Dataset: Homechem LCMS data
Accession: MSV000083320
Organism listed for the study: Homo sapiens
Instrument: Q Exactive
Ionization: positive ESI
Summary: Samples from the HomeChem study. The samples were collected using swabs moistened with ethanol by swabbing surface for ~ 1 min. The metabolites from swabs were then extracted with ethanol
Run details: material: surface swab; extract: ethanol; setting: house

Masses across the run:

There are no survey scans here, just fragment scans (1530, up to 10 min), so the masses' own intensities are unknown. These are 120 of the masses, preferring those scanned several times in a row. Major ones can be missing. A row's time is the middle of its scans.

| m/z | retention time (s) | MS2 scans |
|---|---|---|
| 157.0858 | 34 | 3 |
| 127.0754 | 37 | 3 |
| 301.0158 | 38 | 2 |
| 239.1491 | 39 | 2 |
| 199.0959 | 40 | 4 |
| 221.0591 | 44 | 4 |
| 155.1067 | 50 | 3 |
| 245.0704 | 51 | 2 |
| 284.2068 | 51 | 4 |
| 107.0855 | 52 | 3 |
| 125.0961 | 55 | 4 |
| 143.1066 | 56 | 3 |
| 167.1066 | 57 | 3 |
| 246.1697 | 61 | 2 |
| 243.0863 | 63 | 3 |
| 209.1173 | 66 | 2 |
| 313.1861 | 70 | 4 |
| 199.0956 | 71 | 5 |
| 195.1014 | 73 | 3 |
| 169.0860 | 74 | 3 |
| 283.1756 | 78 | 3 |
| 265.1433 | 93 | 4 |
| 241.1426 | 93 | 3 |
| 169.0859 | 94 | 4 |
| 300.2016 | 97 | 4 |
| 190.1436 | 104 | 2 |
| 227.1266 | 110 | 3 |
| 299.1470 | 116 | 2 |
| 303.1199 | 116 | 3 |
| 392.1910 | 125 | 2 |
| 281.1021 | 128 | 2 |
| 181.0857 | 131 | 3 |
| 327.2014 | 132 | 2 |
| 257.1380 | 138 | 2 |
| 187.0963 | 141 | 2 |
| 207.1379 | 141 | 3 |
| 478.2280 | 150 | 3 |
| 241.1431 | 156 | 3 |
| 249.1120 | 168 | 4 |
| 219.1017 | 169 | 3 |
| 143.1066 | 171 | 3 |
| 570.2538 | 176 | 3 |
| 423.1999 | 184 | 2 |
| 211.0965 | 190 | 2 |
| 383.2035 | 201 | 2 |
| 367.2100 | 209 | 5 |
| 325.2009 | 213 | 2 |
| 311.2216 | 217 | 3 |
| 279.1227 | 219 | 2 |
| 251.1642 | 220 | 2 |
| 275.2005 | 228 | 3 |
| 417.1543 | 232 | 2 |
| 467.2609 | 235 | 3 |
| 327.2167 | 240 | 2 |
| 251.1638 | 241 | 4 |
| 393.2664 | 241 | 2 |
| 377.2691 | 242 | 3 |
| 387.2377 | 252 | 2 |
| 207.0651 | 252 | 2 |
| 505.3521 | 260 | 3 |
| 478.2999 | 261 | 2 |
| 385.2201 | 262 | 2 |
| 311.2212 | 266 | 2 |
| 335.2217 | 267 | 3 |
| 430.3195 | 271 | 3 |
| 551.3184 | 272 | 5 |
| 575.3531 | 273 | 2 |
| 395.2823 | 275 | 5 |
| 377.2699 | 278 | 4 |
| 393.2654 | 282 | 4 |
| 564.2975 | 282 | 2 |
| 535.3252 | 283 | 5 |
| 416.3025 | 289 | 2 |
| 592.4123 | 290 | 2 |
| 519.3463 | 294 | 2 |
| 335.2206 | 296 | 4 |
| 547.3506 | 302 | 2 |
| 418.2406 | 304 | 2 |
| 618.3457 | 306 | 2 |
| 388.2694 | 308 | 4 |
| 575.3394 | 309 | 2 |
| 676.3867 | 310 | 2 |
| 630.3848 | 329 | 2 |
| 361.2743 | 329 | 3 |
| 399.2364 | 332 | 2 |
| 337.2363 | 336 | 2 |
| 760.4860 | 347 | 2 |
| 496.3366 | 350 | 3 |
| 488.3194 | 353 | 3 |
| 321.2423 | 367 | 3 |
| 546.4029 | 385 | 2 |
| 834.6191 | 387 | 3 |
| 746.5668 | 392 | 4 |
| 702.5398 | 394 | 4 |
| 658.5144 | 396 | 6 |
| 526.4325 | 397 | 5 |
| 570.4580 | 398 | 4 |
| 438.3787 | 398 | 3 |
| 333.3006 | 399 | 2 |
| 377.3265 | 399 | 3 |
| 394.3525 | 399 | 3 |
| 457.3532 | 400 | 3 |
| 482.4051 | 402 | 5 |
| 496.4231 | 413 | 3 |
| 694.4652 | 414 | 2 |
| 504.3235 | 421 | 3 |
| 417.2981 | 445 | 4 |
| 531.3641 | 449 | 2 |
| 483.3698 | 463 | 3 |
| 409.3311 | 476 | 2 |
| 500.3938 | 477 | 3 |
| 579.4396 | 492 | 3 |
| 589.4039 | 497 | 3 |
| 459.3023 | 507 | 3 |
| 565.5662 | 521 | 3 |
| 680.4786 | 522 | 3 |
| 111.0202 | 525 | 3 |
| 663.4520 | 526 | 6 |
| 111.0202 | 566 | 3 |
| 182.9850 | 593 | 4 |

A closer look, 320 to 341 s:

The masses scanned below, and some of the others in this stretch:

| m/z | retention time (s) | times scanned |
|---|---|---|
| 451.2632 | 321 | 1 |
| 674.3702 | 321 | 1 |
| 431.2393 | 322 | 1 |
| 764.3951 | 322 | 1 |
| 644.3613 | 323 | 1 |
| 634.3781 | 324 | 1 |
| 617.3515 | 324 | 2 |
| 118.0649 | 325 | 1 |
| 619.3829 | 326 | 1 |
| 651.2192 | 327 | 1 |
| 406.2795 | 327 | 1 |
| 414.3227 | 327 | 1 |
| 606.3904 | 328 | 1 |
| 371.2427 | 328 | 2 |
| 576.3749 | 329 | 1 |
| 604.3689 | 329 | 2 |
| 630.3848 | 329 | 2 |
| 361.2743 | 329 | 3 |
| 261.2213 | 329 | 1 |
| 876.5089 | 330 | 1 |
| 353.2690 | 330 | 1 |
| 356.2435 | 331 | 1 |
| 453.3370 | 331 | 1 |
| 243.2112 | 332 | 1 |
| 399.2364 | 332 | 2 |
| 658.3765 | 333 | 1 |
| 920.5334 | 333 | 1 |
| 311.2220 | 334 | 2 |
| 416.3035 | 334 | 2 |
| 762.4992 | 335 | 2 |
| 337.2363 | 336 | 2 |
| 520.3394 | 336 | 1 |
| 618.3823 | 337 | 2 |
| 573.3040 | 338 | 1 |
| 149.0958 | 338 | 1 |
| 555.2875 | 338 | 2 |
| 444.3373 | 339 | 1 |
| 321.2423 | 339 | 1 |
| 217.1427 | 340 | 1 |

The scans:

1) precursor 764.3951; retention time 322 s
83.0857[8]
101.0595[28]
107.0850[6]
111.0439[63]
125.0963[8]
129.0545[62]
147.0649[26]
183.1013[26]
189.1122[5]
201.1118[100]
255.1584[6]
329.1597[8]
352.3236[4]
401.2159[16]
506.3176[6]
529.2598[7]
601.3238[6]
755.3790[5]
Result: Small ions: 129.0545 C6H9O3+, 111.0439 C6H7O2+, 107.0850 C8H11+, 101.0595 C5H9O2+, 83.0857 C6H11+. No formula scored well. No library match.

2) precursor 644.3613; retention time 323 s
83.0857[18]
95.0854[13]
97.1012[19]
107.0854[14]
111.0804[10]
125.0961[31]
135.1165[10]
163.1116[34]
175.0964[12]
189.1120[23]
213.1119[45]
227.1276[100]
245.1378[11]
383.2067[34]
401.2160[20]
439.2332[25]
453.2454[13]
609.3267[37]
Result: Small ions: 163.1116 C11H15O+, 135.1165 C10H15+, 111.0804 C7H11O+, 107.0854 C8H11+, 97.1012 C7H13+, 95.0854 C7H11+, 83.0857 C6H11+. Formula candidates: C32H54NO12+ 0.16. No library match.

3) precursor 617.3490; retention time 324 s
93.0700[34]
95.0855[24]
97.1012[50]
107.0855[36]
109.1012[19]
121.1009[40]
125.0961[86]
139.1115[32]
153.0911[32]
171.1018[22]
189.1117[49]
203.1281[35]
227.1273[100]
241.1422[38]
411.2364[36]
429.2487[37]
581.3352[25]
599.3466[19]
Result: Small ions: 171.1018 C9H15O3+, 153.0911 C9H13O2+, 139.1115 C9H15O+, 109.1012 C8H13+, 107.0855 C8H11+, 97.1012 C7H13+, 95.0855 C7H11+, 93.0700 C7H9+. No formula scored well. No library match.

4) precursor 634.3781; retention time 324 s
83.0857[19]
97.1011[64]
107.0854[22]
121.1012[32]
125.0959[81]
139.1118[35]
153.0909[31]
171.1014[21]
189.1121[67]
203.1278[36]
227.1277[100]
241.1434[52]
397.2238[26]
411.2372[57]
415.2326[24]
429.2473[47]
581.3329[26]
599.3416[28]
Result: Ion formula probably C31H56NO12+.
Fragment ions: 83.0857 C6H11+; 97.1011 C7H13+; 107.0854 C8H11+; 139.1118 C9H15O+; 153.0909 C9H13O2+; 171.1014 C9H15O3+; 189.1121 C9H17O4+; 203.1278 C10H19O4+; 227.1277 C12H19O4+; 241.1434 C13H21O4+; 411.2372 C22H35O7+; 415.2326 C21H35O8+; 429.2473 C22H37O8+; 581.3329 C31H49O10+ (loss of 2 H2O + NH3); 599.3416 C31H51O11+ (loss of H2O + NH3)

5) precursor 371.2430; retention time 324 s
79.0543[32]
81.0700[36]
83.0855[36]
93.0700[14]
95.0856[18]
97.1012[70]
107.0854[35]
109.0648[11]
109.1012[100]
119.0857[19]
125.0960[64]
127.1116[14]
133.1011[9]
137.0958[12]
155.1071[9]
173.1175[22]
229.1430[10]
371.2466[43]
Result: Likely formula C20H34O6 ([M+H]+, ion C20H35O6+). (p = 0.77).
Fragment ions: 79.0543 C6H7+; 81.0700 C6H9+; 83.0855 C6H11+; 93.0700 C7H9+; 95.0856 C7H11+; 97.1012 C7H13+; 107.0854 C8H11+; 109.0648 C7H9O+; 109.1012 C8H13+; 119.0857 C9H11+; 127.1116 C8H15O+; 133.1011 C10H13+; 137.0958 C9H13O+; 155.1071 C9H15O2+; 173.1175 C9H17O3+; 229.1430 C12H21O4+; 371.2466 precursor

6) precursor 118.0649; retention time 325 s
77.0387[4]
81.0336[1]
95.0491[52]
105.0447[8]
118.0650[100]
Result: Ion formula probably C8H8N+.

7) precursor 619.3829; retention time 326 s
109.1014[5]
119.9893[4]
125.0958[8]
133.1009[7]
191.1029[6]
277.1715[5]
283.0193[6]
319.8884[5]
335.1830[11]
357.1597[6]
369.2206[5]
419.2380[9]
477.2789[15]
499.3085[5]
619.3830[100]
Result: Ion formula probably C35H55O9+. A better scan would help confirm this.

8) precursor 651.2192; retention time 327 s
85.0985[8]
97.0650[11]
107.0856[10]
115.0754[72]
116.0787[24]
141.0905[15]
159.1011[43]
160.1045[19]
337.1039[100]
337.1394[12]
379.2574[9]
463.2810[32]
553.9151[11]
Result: Ion formula probably C36H36NaO10+. (p = 0.76).
Fragment ions: 97.0650 C6H9O+; 107.0856 C8H11+; 115.0754 C6H11O2+; 141.0905 C8H13O2+; 159.1011 C8H15O3+; 337.1039 C18H18NaO5+

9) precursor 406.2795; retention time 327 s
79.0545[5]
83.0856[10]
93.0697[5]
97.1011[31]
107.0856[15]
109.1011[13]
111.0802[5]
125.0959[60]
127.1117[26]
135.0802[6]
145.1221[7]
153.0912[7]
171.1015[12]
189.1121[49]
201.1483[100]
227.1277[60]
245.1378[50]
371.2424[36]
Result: Ion formula probably C20H40NO7+.
Fragment ions: 79.0545 C6H7+; 83.0856 C6H11+; 93.0697 C7H9+; 97.1011 C7H13+; 107.0856 C8H11+; 109.1011 C8H13+; 111.0802 C7H11O+; 127.1117 C8H15O+; 135.0802 C9H11O+; 145.1221 C8H17O2+; 153.0912 C9H13O2+; 171.1015 C9H15O3+; 189.1121 C9H17O4+; 201.1483 C11H21O3+; 245.1378 C12H21O5+; 371.2424 C20H35O6+ (loss of H2O + NH3)

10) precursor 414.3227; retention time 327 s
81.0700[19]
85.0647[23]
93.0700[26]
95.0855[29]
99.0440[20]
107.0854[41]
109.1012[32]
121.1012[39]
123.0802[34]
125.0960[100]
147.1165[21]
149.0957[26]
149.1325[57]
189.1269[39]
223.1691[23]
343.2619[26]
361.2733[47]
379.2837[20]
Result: Formula candidates: C23H44NO5+ 0.52. Under C23H44NO5+: fragments: 379.2837 C23H39O4+, 361.2733 C23H37O3+, 343.2619 C23H35O2+, 223.1691 C14H23O2+, 189.1269 C13H17O+, 149.1325 C11H17+, 149.0957 C10H13O+, 147.1165 C11H15+, 123.0802 C8H11O+, 109.1012 C8H13+, 107.0854 C8H11+, 99.0440 C5H7O2+, 95.0855 C7H11+, 93.0700 C7H9+, 85.0647 C5H9O+, 81.0700 C6H9+. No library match. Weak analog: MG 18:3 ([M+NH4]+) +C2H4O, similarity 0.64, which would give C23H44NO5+.

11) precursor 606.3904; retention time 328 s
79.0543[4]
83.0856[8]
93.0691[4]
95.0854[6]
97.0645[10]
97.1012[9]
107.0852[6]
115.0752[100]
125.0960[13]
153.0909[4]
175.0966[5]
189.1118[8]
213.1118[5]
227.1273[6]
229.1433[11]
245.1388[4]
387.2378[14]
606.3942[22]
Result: Ion formula probably C27H60NO11S+. A better scan would help confirm this. (p = 0.63).
Structure candidates for C27H56O11S [M+NH4]+, most likely first: CCCCCCCCCCCCCOCCOCCOCCOCCOCCOCCOCCOS(=O)(=O)O (0.26); not listed (0.74)
Fragment ions: 83.0856 C6H11+; 95.0854 C7H11+; 97.0645 C6H9O+; 97.1012 C7H13+; 107.0852 C8H11+; 115.0752 C6H11O2+; 175.0966 C8H15O4+; 189.1118 C9H17O4+; 213.1118 C11H17O4+; 227.1273 C12H19O4+; 229.1433 C12H21O4+; 606.3942 precursor

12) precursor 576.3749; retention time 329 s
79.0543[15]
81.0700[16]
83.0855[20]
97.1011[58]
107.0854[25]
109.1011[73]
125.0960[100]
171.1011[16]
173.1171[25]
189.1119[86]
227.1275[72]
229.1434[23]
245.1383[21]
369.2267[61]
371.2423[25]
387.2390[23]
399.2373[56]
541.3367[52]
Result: Ion formula probably C29H54NO10+.
Fragment ions: 79.0543 C6H7+; 81.0700 C6H9+; 83.0855 C6H11+; 97.1011 C7H13+; 107.0854 C8H11+; 109.1011 C8H13+; 171.1011 C9H15O3+; 173.1171 C9H17O3+; 189.1119 C9H17O4+; 227.1275 C12H19O4+; 229.1434 C12H21O4+; 245.1383 C12H21O5+; 369.2267 C20H33O6+; 371.2423 C20H35O6+; 387.2390 C20H35O7+; 399.2373 C21H35O7+; 541.3367 C29H49O9+ (loss of H2O + NH3)

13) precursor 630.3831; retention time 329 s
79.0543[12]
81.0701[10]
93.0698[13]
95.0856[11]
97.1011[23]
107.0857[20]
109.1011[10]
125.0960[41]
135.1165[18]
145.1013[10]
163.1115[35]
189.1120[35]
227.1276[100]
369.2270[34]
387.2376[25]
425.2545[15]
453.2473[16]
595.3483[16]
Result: Likely formula C32H52O11 ([M+NH4]+, ion C32H56NO11+). (p = 0.75).
Fragment ions: 79.0543 C6H7+; 81.0701 C6H9+; 93.0698 C7H9+; 95.0856 C7H11+; 97.1011 C7H13+; 107.0857 C8H11+; 109.1011 C8H13+; 135.1165 C10H15+; 145.1013 C11H13+; 163.1115 C11H15O+; 189.1120 C9H17O4+; 227.1276 C12H19O4+; 369.2270 C20H33O6+; 387.2376 C20H35O7+; 425.2545 C23H37O7+; 453.2473 C24H37O8+; 595.3483 C32H51O10+ (loss of H2O + NH3)

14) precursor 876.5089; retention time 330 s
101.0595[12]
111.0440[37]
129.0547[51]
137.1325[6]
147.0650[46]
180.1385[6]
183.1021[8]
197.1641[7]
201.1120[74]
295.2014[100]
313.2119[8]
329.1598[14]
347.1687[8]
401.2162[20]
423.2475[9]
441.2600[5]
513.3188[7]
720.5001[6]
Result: Small ions: 137.1325 C10H17+, 129.0547 C6H9O3+, 111.0440 C6H7O2+, 101.0595 C5H9O2+. No formula scored well. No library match.

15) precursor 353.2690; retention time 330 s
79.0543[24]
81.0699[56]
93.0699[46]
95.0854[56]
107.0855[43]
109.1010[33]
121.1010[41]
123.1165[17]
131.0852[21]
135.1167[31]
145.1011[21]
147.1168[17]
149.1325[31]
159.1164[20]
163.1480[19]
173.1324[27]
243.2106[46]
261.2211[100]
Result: A weak lead: MG 18:3, C21H36O4, [M+H]+. (p = 0.57).
Fragment ions: 79.0543 C6H7+; 81.0699 C6H9+; 93.0699 C7H9+; 95.0854 C7H11+; 107.0855 C8H11+; 109.1010 C8H13+; 123.1165 C9H15+; 131.0852 C10H11+; 135.1167 C10H15+; 145.1011 C11H13+; 147.1168 C11H15+; 149.1325 C11H17+; 159.1164 C12H15+; 163.1480 C12H19+; 173.1324 C13H17+; 243.2106 C18H27+; 261.2211 C18H29O+ (loss of C3H8O3)

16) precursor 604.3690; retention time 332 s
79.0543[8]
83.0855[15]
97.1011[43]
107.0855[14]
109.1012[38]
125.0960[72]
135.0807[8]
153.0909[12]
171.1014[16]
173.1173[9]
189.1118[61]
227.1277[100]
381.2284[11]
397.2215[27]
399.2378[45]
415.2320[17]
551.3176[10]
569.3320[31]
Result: Ion formula probably C30H54NO11+.
Fragment ions: 79.0543 C6H7+; 83.0855 C6H11+; 97.1011 C7H13+; 107.0855 C8H11+; 109.1012 C8H13+; 135.0807 C9H11O+; 153.0909 C9H13O2+; 171.1014 C9H15O3+; 173.1173 C9H17O3+; 189.1118 C9H17O4+; 227.1277 C12H19O4+; 381.2284 C21H33O6+; 397.2215 C21H33O7+; 399.2378 C21H35O7+; 415.2320 C21H35O8+; 569.3320 C30H49O10+ (loss of H2O + NH3)

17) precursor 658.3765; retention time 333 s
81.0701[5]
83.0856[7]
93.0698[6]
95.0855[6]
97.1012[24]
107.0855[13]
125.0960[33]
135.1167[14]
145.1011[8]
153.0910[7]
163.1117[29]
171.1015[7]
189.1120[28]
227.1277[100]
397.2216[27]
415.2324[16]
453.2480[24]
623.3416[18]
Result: Ion formula probably C33H56NO12+. A better scan would help confirm this. (p = 0.71).
Fragment ions: 81.0701 C6H9+; 83.0856 C6H11+; 93.0698 C7H9+; 95.0855 C7H11+; 97.1012 C7H13+; 107.0855 C8H11+; 135.1167 C10H15+; 145.1011 C11H13+; 153.0910 C9H13O2+; 163.1117 C11H15O+; 171.1015 C9H15O3+; 189.1120 C9H17O4+; 227.1277 C12H19O4+; 397.2216 C21H33O7+; 415.2324 C21H35O8+; 453.2480 C24H37O8+; 623.3416 C33H51O11+ (loss of H2O + NH3)

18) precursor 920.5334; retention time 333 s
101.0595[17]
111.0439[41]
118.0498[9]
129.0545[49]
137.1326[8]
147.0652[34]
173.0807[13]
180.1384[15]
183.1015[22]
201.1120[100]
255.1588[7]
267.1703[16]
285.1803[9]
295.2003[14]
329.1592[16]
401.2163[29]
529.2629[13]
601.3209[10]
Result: Small ions: 147.0652 C6H11O4+, 137.1326 C10H17+, 129.0545 C6H9O3+, 118.0498 C4H8NO3+, 111.0439 C6H7O2+, 101.0595 C5H9O2+. No formula scored well. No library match.

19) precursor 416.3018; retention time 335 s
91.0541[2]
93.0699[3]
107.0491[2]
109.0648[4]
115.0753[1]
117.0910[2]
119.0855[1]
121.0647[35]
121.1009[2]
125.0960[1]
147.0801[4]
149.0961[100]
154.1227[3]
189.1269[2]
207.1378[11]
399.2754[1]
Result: Ion formula probably C22H42NO6+. (p = 0.67).
Fragment ions: 121.0647 C8H9O+; 149.0961 C10H13O+; 207.1378 C13H19O2+

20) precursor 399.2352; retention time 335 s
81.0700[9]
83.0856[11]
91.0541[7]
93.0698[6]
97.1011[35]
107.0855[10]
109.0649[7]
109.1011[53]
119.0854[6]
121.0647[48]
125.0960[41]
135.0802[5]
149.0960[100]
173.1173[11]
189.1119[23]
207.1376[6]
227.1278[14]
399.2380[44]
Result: Small ions: 173.1173 C9H17O3+, 149.0960 C10H13O+, 121.0647 C8H9O+, 119.0854 C9H11+, 109.1011 C8H13+, 109.0649 C7H9O+, 107.0855 C8H11+, 97.1011 C7H13+, 93.0698 C7H9+, 91.0541 C7H7+, 83.0856 C6H11+, 81.0700 C6H9+. Formula candidates: C19H36NaO7+ 0.18. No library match.

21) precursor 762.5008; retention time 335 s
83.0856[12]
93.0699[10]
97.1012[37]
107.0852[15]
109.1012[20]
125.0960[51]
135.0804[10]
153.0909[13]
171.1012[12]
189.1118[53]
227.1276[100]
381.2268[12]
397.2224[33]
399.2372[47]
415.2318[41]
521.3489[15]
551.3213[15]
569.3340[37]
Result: Likely formula C39H68O13 ([M+NH4]+, ion C39H72NO13+). (p = 0.74).
Fragment ions: 83.0856 C6H11+; 93.0699 C7H9+; 97.1012 C7H13+; 107.0852 C8H11+; 109.1012 C8H13+; 135.0804 C9H11O+; 153.0909 C9H13O2+; 171.1012 C9H15O3+; 189.1118 C9H17O4+; 227.1276 C12H19O4+; 381.2268 C21H33O6+; 397.2224 C21H33O7+; 399.2372 C21H35O7+; 415.2318 C21H35O8+

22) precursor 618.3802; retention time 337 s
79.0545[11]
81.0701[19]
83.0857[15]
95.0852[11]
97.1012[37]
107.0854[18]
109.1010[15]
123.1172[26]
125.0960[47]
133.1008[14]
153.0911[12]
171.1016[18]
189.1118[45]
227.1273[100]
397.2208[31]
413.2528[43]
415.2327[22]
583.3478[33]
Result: Small ions: 171.1016 C9H15O3+, 153.0911 C9H13O2+, 133.1008 C10H13+, 123.1172 C9H15+, 109.1010 C8H13+, 107.0854 C8H11+, 97.1012 C7H13+, 95.0852 C7H11+, 83.0857 C6H11+, 81.0701 C6H9+, 79.0545 C6H7+. No formula scored well. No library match.

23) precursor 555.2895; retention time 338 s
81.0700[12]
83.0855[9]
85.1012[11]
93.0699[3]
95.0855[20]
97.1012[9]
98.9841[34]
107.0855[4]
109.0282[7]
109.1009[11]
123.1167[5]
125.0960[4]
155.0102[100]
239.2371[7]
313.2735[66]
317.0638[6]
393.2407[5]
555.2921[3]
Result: Probably LPI 16:0, C25H49O12P, as [M+H-H2O]+. (p = 0.81).
Fragment ions: 81.0700 C6H9+; 83.0855 C6H11+; 85.1012 C6H13+; 95.0855 C7H11+; 97.1012 C7H13+; 98.9841 H4O4P+; 109.0282 C6H5O2+; 109.1009 C8H13+; 123.1167 C9H15+; 155.0102 C3H8O5P+; 239.2371 C16H31O+; 313.2735 C19H37O3+; 317.0638 C9H18O10P+; 393.2407 C19H38O6P+; 555.2921 precursor

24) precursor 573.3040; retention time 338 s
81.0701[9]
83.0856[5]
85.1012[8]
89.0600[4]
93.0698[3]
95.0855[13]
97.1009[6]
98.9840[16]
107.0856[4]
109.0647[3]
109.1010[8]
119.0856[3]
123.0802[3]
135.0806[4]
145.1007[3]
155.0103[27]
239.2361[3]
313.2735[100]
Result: A weak lead: LPI 16:0, C25H49O12P, [M+H]+. A better scan would help confirm this. (p = 0.59).
Fragment ions: 81.0701 C6H9+; 83.0856 C6H11+; 85.1012 C6H13+; 95.0855 C7H11+; 97.1009 C7H13+; 98.9840 H4O4P+; 107.0856 C8H11+; 109.1010 C8H13+; 155.0103 C3H8O5P+; 313.2735 C19H37O3+

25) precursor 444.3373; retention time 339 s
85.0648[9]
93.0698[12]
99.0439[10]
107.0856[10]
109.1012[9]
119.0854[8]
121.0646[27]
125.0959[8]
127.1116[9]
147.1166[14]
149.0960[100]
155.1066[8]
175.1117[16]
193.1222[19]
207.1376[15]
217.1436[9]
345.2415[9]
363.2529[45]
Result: Small ions: 155.1066 C9H15O2+, 149.0960 C10H13O+, 147.1166 C11H15+, 127.1116 C8H15O+, 121.0646 C8H9O+, 119.0854 C9H11+, 109.1012 C8H13+, 107.0856 C8H11+, 99.0439 C5H7O2+, 93.0698 C7H9+, 85.0648 C5H9O+. No formula scored well. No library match.

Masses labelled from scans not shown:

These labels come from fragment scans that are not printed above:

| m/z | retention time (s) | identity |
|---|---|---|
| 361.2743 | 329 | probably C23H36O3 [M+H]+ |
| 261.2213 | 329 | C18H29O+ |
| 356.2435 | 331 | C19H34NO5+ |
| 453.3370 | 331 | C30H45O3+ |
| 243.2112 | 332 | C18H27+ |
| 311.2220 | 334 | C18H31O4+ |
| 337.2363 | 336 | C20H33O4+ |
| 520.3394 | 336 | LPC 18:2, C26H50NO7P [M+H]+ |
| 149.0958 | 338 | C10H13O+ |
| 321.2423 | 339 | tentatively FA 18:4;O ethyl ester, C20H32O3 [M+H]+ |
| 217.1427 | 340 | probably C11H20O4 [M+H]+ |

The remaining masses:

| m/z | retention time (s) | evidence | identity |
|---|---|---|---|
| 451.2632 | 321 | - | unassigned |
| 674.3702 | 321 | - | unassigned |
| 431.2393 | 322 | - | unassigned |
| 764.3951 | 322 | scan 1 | unassigned |
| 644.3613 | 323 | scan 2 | unassigned |
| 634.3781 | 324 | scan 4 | tentatively C31H56NO12+ |
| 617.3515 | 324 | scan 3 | unassigned |
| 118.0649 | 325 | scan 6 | tentatively C8H8N+ |
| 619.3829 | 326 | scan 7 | tentatively C35H55O9+ |
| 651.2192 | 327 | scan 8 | tentatively C36H36NaO10+ |
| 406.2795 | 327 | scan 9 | tentatively C20H40NO7+ |
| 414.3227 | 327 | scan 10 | unassigned |
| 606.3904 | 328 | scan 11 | tentatively C27H60NO11S+ |
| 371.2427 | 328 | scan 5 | probably C20H34O6 [M+H]+ |
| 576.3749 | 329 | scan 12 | tentatively C29H54NO10+ |
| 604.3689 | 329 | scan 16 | tentatively C30H54NO11+ |
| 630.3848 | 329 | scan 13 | probably C32H52O11 [M+NH4]+ |
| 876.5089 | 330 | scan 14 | unassigned |
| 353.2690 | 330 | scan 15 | tentatively MG 18:3, C21H36O4 [M+H]+ |
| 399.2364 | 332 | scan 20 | unassigned |
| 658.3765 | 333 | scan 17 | tentatively C33H56NO12+ |
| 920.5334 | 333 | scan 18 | unassigned |
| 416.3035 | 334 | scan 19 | tentatively C22H42NO6+ |
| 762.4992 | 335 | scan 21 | probably C39H68O13 [M+NH4]+ |
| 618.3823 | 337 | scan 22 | unassigned |
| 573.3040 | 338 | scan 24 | tentatively LPI 16:0, C25H49O12P [M+H]+ |
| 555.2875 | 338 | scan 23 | likely LPI 16:0, C25H49O12P [M+H-H2O]+ |
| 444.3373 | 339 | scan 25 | unassigned |